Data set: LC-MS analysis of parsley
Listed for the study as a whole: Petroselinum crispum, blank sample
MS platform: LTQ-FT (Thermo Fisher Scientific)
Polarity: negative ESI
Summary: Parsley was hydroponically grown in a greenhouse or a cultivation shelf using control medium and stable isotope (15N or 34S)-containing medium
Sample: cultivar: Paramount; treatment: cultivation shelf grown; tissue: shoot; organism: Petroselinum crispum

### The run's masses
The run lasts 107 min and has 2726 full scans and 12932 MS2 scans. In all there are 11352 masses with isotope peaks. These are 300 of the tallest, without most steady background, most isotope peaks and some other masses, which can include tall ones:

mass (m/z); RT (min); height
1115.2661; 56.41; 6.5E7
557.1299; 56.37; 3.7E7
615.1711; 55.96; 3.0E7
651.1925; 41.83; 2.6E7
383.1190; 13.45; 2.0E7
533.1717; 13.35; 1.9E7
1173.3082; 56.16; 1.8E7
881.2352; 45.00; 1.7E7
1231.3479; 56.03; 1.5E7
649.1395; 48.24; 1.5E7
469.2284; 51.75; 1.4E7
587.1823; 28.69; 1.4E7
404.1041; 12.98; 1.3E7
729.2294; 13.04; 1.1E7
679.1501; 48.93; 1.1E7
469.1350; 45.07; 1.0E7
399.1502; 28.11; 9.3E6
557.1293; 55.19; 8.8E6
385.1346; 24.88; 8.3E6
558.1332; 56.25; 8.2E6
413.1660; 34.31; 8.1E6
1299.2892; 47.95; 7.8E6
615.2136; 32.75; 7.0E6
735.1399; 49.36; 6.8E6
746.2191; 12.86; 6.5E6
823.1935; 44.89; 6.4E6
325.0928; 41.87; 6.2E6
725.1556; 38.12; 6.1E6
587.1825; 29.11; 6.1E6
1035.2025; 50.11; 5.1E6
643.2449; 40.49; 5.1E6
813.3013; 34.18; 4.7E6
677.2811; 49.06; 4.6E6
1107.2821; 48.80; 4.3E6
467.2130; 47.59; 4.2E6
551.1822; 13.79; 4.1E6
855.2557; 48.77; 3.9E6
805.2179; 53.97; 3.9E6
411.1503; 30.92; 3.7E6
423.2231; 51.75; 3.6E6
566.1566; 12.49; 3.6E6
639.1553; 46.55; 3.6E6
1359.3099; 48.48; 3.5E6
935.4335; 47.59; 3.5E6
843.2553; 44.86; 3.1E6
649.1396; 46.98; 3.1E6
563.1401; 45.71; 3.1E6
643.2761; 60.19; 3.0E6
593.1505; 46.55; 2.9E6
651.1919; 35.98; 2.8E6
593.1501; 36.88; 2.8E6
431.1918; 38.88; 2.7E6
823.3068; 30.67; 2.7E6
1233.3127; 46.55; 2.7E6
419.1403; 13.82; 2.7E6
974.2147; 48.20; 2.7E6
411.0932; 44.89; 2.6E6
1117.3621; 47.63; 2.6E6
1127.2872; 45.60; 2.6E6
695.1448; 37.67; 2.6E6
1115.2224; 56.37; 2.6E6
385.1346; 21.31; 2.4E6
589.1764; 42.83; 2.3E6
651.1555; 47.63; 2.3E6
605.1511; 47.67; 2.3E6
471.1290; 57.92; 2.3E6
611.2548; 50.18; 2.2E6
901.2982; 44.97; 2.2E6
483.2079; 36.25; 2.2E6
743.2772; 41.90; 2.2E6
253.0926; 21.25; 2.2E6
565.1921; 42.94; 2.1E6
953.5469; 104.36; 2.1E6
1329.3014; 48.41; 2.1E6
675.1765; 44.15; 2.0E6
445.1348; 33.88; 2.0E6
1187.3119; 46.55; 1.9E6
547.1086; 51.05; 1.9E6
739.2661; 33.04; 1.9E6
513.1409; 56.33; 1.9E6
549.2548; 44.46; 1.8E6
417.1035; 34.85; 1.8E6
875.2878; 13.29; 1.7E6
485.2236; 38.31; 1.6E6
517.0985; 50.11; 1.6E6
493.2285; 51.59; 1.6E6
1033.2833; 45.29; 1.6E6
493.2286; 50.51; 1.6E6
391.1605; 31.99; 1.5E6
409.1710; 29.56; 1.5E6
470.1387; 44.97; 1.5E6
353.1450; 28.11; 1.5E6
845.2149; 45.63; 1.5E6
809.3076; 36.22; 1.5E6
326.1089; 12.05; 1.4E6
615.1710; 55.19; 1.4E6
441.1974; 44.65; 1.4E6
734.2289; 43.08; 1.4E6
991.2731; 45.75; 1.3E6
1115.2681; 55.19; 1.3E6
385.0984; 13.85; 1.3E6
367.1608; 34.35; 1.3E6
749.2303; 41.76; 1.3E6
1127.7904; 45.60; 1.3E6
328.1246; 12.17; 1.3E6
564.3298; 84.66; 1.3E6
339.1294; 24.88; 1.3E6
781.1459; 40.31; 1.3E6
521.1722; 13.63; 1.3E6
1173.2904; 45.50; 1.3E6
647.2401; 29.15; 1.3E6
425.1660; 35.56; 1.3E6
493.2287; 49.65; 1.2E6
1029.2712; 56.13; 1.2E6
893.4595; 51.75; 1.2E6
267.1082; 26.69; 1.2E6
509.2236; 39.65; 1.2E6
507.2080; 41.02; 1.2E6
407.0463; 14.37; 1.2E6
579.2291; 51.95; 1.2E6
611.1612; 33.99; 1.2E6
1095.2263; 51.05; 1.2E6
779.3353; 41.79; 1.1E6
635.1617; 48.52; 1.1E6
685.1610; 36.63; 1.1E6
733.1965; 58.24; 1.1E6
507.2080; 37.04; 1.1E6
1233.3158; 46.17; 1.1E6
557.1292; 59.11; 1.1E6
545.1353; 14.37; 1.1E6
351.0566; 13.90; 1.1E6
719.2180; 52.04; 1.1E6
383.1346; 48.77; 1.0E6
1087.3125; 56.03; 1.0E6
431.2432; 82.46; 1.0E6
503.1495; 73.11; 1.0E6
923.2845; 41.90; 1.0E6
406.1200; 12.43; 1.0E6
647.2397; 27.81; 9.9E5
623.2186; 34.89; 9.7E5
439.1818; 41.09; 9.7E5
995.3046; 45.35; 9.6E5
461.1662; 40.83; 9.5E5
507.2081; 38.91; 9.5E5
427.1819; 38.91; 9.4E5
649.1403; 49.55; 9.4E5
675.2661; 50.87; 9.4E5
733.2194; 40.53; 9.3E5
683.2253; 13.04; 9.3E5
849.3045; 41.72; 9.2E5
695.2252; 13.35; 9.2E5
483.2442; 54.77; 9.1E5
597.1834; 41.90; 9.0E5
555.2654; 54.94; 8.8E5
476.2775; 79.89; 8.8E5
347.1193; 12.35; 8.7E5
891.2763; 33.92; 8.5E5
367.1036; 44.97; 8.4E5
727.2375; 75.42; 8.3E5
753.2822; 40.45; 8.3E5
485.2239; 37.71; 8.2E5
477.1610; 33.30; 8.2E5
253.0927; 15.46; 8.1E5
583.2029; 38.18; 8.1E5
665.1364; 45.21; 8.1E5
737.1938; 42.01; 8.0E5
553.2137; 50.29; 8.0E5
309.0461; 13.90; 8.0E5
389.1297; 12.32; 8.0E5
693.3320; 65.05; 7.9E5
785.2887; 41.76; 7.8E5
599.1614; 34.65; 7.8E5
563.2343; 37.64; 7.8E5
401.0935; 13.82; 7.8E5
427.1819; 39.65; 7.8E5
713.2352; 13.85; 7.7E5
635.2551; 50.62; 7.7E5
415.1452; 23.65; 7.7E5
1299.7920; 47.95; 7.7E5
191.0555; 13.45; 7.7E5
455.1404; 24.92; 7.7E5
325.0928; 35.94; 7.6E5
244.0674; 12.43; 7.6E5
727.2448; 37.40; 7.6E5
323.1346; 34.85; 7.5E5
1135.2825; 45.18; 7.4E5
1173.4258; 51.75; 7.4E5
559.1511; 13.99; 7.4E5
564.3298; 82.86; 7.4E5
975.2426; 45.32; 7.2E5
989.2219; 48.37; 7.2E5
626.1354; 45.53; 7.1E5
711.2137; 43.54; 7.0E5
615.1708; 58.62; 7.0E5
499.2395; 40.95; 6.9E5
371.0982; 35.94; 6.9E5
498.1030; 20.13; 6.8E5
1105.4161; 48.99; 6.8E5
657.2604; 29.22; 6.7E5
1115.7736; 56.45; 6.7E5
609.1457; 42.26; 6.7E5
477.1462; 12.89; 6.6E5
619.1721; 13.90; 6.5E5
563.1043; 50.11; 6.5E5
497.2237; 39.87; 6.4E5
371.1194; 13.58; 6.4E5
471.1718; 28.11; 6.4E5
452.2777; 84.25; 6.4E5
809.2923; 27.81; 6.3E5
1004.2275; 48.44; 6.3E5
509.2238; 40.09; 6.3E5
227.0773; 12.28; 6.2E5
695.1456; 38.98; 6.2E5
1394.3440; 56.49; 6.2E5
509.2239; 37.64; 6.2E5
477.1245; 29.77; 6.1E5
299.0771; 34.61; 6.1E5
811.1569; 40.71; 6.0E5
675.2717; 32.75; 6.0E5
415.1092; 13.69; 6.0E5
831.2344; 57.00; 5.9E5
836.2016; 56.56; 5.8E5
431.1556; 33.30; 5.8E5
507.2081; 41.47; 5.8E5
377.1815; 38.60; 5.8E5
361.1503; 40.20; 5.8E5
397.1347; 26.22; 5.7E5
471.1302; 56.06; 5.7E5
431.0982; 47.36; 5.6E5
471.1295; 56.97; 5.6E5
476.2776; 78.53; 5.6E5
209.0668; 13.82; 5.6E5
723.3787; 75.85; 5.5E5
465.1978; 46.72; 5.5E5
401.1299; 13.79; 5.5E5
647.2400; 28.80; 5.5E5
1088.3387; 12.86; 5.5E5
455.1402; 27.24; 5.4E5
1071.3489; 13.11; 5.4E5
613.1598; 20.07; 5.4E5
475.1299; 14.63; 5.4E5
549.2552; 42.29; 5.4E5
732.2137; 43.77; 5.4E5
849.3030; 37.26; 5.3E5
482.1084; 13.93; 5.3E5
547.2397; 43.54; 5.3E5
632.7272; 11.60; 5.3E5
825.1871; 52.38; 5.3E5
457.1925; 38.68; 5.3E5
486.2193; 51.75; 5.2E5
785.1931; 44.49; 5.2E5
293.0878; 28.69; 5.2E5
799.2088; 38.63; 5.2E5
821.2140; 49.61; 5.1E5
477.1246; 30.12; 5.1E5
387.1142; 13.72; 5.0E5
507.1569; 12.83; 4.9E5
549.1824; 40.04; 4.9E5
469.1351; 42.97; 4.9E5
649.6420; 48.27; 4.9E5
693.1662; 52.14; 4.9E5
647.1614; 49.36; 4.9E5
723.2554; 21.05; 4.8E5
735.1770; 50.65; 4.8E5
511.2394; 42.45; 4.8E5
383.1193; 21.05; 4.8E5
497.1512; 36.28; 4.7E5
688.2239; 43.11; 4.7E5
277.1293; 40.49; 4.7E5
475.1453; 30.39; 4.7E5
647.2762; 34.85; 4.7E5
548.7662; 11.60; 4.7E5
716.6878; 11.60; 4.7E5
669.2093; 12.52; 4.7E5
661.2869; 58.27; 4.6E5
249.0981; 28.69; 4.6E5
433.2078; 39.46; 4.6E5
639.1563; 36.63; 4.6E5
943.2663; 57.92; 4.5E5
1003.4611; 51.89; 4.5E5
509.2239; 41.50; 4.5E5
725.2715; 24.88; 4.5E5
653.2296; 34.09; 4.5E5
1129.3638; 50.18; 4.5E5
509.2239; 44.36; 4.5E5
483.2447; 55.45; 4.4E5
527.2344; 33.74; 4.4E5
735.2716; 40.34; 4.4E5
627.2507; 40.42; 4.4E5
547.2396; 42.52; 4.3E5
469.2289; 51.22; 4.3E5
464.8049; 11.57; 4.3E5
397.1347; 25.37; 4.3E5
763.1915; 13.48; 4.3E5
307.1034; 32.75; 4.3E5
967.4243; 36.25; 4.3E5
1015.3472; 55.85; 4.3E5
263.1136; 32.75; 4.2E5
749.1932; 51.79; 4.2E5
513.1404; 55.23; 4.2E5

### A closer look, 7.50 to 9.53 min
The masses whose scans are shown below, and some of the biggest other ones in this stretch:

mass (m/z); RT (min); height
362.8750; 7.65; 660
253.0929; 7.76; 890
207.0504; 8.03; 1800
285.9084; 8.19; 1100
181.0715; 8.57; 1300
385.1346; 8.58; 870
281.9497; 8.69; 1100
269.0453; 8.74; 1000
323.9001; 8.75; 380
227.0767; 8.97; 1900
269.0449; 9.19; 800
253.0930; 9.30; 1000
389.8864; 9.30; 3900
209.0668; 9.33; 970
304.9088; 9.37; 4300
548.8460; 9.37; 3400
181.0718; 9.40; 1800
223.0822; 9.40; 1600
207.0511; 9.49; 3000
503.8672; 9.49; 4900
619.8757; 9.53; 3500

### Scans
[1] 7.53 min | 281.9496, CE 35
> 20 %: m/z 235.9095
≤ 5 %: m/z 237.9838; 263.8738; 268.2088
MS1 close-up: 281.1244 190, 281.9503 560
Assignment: Likely inorganic or metal-containing ion. Estimated probability 0.65.

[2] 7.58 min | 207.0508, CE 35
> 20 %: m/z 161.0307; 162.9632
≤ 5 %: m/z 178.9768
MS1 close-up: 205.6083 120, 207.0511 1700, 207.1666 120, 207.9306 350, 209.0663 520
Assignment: Best ion formula, uncertain: C7H11O7-. Another ion of the same compound would help confirm this. Some main peaks are unassigned, so the spectrum may be mixed.

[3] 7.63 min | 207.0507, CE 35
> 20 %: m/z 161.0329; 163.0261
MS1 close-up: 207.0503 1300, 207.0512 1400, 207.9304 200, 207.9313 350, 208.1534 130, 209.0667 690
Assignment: Best ion formula, uncertain: C7H11O7-. Another ion of the same compound would help confirm this. Some main peaks are unassigned, so the spectrum may be mixed. The spectrum may be mixed.

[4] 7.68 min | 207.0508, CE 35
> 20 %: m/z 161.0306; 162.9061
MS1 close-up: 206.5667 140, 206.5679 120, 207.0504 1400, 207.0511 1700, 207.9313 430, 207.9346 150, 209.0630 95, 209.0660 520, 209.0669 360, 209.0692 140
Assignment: Best ion formula, uncertain: C7H11O7-. Another ion of the same compound would help confirm this. Some main peaks are unassigned, so the spectrum may be mixed. The spectrum may be mixed.

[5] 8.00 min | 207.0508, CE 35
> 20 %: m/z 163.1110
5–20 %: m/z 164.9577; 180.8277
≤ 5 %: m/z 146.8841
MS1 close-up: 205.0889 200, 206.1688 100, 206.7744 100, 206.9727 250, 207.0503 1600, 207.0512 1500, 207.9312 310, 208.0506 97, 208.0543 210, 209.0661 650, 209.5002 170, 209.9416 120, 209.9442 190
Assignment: Best ion formula, uncertain: C7H11O7-. A better scan would help confirm this. Some main peaks are unassigned, so the spectrum may be mixed. The spectrum may be mixed.

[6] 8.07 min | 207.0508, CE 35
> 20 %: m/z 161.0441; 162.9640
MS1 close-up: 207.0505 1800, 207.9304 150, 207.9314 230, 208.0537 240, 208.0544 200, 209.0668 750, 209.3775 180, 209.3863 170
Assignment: Best ion formula, uncertain: C7H11O7-.

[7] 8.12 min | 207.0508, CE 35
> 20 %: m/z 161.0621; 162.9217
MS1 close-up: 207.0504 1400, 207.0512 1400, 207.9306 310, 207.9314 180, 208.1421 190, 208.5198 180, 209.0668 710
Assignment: Best ion formula, uncertain: C7H11O7-. A better scan would help confirm this. Some main peaks are unassigned, so the spectrum may be mixed.

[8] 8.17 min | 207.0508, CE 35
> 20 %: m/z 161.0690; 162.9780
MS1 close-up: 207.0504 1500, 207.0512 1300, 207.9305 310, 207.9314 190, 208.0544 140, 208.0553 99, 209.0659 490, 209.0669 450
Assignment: Best ion formula, uncertain: C7H11O7-. A better scan would help confirm this. Some main peaks are unassigned, so the spectrum may be mixed.

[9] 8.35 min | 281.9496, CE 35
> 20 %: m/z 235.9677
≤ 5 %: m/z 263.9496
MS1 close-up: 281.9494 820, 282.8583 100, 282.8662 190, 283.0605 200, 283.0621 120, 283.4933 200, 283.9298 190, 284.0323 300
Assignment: Likely inorganic or metal-containing ion. Estimated probability 0.65.

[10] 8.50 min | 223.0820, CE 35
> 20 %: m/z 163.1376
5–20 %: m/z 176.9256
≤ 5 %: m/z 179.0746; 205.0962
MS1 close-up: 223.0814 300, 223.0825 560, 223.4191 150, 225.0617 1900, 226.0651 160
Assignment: Best ion formula, uncertain: C8H15O7-. A better scan would help confirm this. Some main peaks are unassigned, so the spectrum may be mixed.

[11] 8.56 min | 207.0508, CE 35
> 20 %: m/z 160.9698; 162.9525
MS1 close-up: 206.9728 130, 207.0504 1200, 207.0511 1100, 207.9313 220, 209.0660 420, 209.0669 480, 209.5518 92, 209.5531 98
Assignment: Best ion formula, uncertain: C7H11O7-. Some main peaks are unassigned, so the spectrum may be mixed. The spectrum may be mixed.

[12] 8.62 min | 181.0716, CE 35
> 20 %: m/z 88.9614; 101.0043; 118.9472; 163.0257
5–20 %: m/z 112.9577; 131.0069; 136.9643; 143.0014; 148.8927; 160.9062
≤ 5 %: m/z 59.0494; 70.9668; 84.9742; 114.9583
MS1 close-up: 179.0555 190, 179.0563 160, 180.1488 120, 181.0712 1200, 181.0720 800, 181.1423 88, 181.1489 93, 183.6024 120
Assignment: Best ion formula, uncertain: C6H13O6-. Some main peaks are unassigned, so the spectrum may be mixed.

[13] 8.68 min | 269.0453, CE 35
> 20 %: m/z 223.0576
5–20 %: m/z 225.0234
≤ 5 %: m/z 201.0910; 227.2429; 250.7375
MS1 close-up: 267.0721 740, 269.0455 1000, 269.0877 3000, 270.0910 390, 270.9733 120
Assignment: The ion is C15H9O5-. A better scan would help confirm this. Some main peaks are unassigned, so the spectrum may be mixed. The spectrum may be mixed.

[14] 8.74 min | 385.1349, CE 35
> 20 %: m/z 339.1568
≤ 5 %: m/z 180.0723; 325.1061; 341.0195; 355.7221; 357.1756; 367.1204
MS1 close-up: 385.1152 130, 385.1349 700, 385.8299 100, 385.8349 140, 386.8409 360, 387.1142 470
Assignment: Best ion formula, uncertain: C14H25O12-. A better scan would help confirm this. Some main peaks are unassigned, so the spectrum may be mixed.

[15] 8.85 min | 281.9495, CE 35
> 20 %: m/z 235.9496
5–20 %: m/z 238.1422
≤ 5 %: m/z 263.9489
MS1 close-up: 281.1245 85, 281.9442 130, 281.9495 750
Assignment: Likely inorganic or metal-containing ion. Estimated probability 0.65.

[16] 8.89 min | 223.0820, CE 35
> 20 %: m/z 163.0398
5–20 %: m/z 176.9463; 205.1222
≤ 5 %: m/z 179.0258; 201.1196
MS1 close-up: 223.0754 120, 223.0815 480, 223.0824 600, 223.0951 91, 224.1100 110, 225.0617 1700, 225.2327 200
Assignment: Best ion formula, uncertain: C8H15O7-. A better scan would help confirm this. Some main peaks are unassigned, so the spectrum may be mixed. The spectrum may be mixed.

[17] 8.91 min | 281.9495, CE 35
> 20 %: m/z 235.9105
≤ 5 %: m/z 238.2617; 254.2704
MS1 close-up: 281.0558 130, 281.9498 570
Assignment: Best ion formula, uncertain: C9H7Cl3NO3-. Some main peaks are unassigned, so the spectrum may be mixed.

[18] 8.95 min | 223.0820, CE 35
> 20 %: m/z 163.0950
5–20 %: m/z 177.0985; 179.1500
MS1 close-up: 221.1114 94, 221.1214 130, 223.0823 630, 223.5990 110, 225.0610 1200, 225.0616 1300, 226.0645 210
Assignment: Best ion formula, uncertain: C8H15O7-. A better scan would help confirm this. Some main peaks are unassigned, so the spectrum may be mixed.

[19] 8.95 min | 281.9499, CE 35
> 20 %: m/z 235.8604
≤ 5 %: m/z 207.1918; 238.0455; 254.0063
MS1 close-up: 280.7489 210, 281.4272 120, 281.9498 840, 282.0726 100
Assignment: Likely inorganic or metal-containing ion. Estimated probability 0.65.

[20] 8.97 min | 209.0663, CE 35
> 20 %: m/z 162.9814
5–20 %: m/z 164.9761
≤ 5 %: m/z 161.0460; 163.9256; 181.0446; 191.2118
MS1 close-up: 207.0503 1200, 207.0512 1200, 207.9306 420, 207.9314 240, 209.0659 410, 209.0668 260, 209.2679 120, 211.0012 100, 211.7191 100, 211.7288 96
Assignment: Best ion formula, uncertain: C7H13O7-. Some main peaks are unassigned, so the spectrum may be mixed.

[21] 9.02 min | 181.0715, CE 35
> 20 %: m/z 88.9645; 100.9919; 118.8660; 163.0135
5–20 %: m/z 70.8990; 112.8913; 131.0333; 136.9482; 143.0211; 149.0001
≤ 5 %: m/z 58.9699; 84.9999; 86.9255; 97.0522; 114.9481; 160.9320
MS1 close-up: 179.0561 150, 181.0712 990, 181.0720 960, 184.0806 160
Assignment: Best ion formula, uncertain: C6H13O6-. A better scan would help confirm this. Some main peaks are unassigned, so the spectrum may be mixed. The spectrum may be mixed.

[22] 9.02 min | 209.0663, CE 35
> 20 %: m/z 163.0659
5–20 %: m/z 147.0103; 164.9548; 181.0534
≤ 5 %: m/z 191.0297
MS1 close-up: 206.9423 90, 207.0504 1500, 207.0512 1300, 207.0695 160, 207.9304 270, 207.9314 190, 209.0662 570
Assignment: Best ion formula, uncertain: C7H13O7-. Some main peaks are unassigned, so the spectrum may be mixed.

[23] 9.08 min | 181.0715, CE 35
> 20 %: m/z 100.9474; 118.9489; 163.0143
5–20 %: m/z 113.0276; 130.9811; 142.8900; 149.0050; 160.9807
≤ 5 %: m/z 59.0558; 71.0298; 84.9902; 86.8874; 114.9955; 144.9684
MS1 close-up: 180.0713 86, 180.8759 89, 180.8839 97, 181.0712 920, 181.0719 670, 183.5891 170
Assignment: Best ion formula, uncertain: C6H13O6-. Some main peaks are unassigned, so the spectrum may be mixed. The spectrum may be mixed.

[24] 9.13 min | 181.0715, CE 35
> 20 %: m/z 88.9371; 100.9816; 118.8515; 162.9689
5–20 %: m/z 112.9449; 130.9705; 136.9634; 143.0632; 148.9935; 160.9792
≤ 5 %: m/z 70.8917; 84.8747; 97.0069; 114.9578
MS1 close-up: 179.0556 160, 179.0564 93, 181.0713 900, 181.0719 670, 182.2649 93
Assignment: Best ion formula, uncertain: C6H13O6-. Some main peaks are unassigned, so the spectrum may be mixed.

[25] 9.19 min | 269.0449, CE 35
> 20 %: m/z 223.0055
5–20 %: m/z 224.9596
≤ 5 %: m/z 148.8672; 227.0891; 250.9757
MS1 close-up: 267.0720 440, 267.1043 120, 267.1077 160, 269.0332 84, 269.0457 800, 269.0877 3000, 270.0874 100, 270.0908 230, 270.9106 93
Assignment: Best ion formula, uncertain: C15H9O5-. A better scan would help confirm this. The spectrum may be mixed.

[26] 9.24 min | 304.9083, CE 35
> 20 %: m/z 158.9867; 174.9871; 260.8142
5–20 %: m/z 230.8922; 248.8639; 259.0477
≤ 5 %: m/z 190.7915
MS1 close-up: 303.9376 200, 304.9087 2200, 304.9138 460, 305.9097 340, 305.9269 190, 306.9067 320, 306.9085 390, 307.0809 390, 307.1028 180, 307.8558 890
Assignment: Likely inorganic or metal-containing ion. Estimated probability 0.65.

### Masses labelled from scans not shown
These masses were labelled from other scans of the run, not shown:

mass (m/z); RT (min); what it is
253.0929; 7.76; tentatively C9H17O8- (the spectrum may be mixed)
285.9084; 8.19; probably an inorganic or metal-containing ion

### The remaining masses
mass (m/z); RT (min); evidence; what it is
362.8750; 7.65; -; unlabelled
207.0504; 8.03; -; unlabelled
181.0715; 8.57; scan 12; tentatively C6H13O6- (the spectrum may be mixed)
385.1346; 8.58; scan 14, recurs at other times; tentatively C14H25O12- (the spectrum may be mixed) (perhaps background, or a peak's tail)
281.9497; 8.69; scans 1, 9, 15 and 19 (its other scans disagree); probably an inorganic or metal-containing ion
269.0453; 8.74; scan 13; probably C15H9O5- (the spectrum may be mixed)
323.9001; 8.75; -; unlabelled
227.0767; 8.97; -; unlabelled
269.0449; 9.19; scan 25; tentatively C15H9O5- (the spectrum may be mixed)
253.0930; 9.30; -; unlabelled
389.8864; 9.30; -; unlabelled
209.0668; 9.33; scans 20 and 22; tentatively C7H13O7- (the spectrum may be mixed)
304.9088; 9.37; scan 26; probably an inorganic or metal-containing ion
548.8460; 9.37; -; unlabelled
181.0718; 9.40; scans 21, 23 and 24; tentatively C6H13O6- (the spectrum may be mixed)
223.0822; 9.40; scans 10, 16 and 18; tentatively C8H15O7- (the spectrum may be mixed)
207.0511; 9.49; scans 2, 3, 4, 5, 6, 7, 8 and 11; tentatively C7H11O7- (the spectrum may be mixed)
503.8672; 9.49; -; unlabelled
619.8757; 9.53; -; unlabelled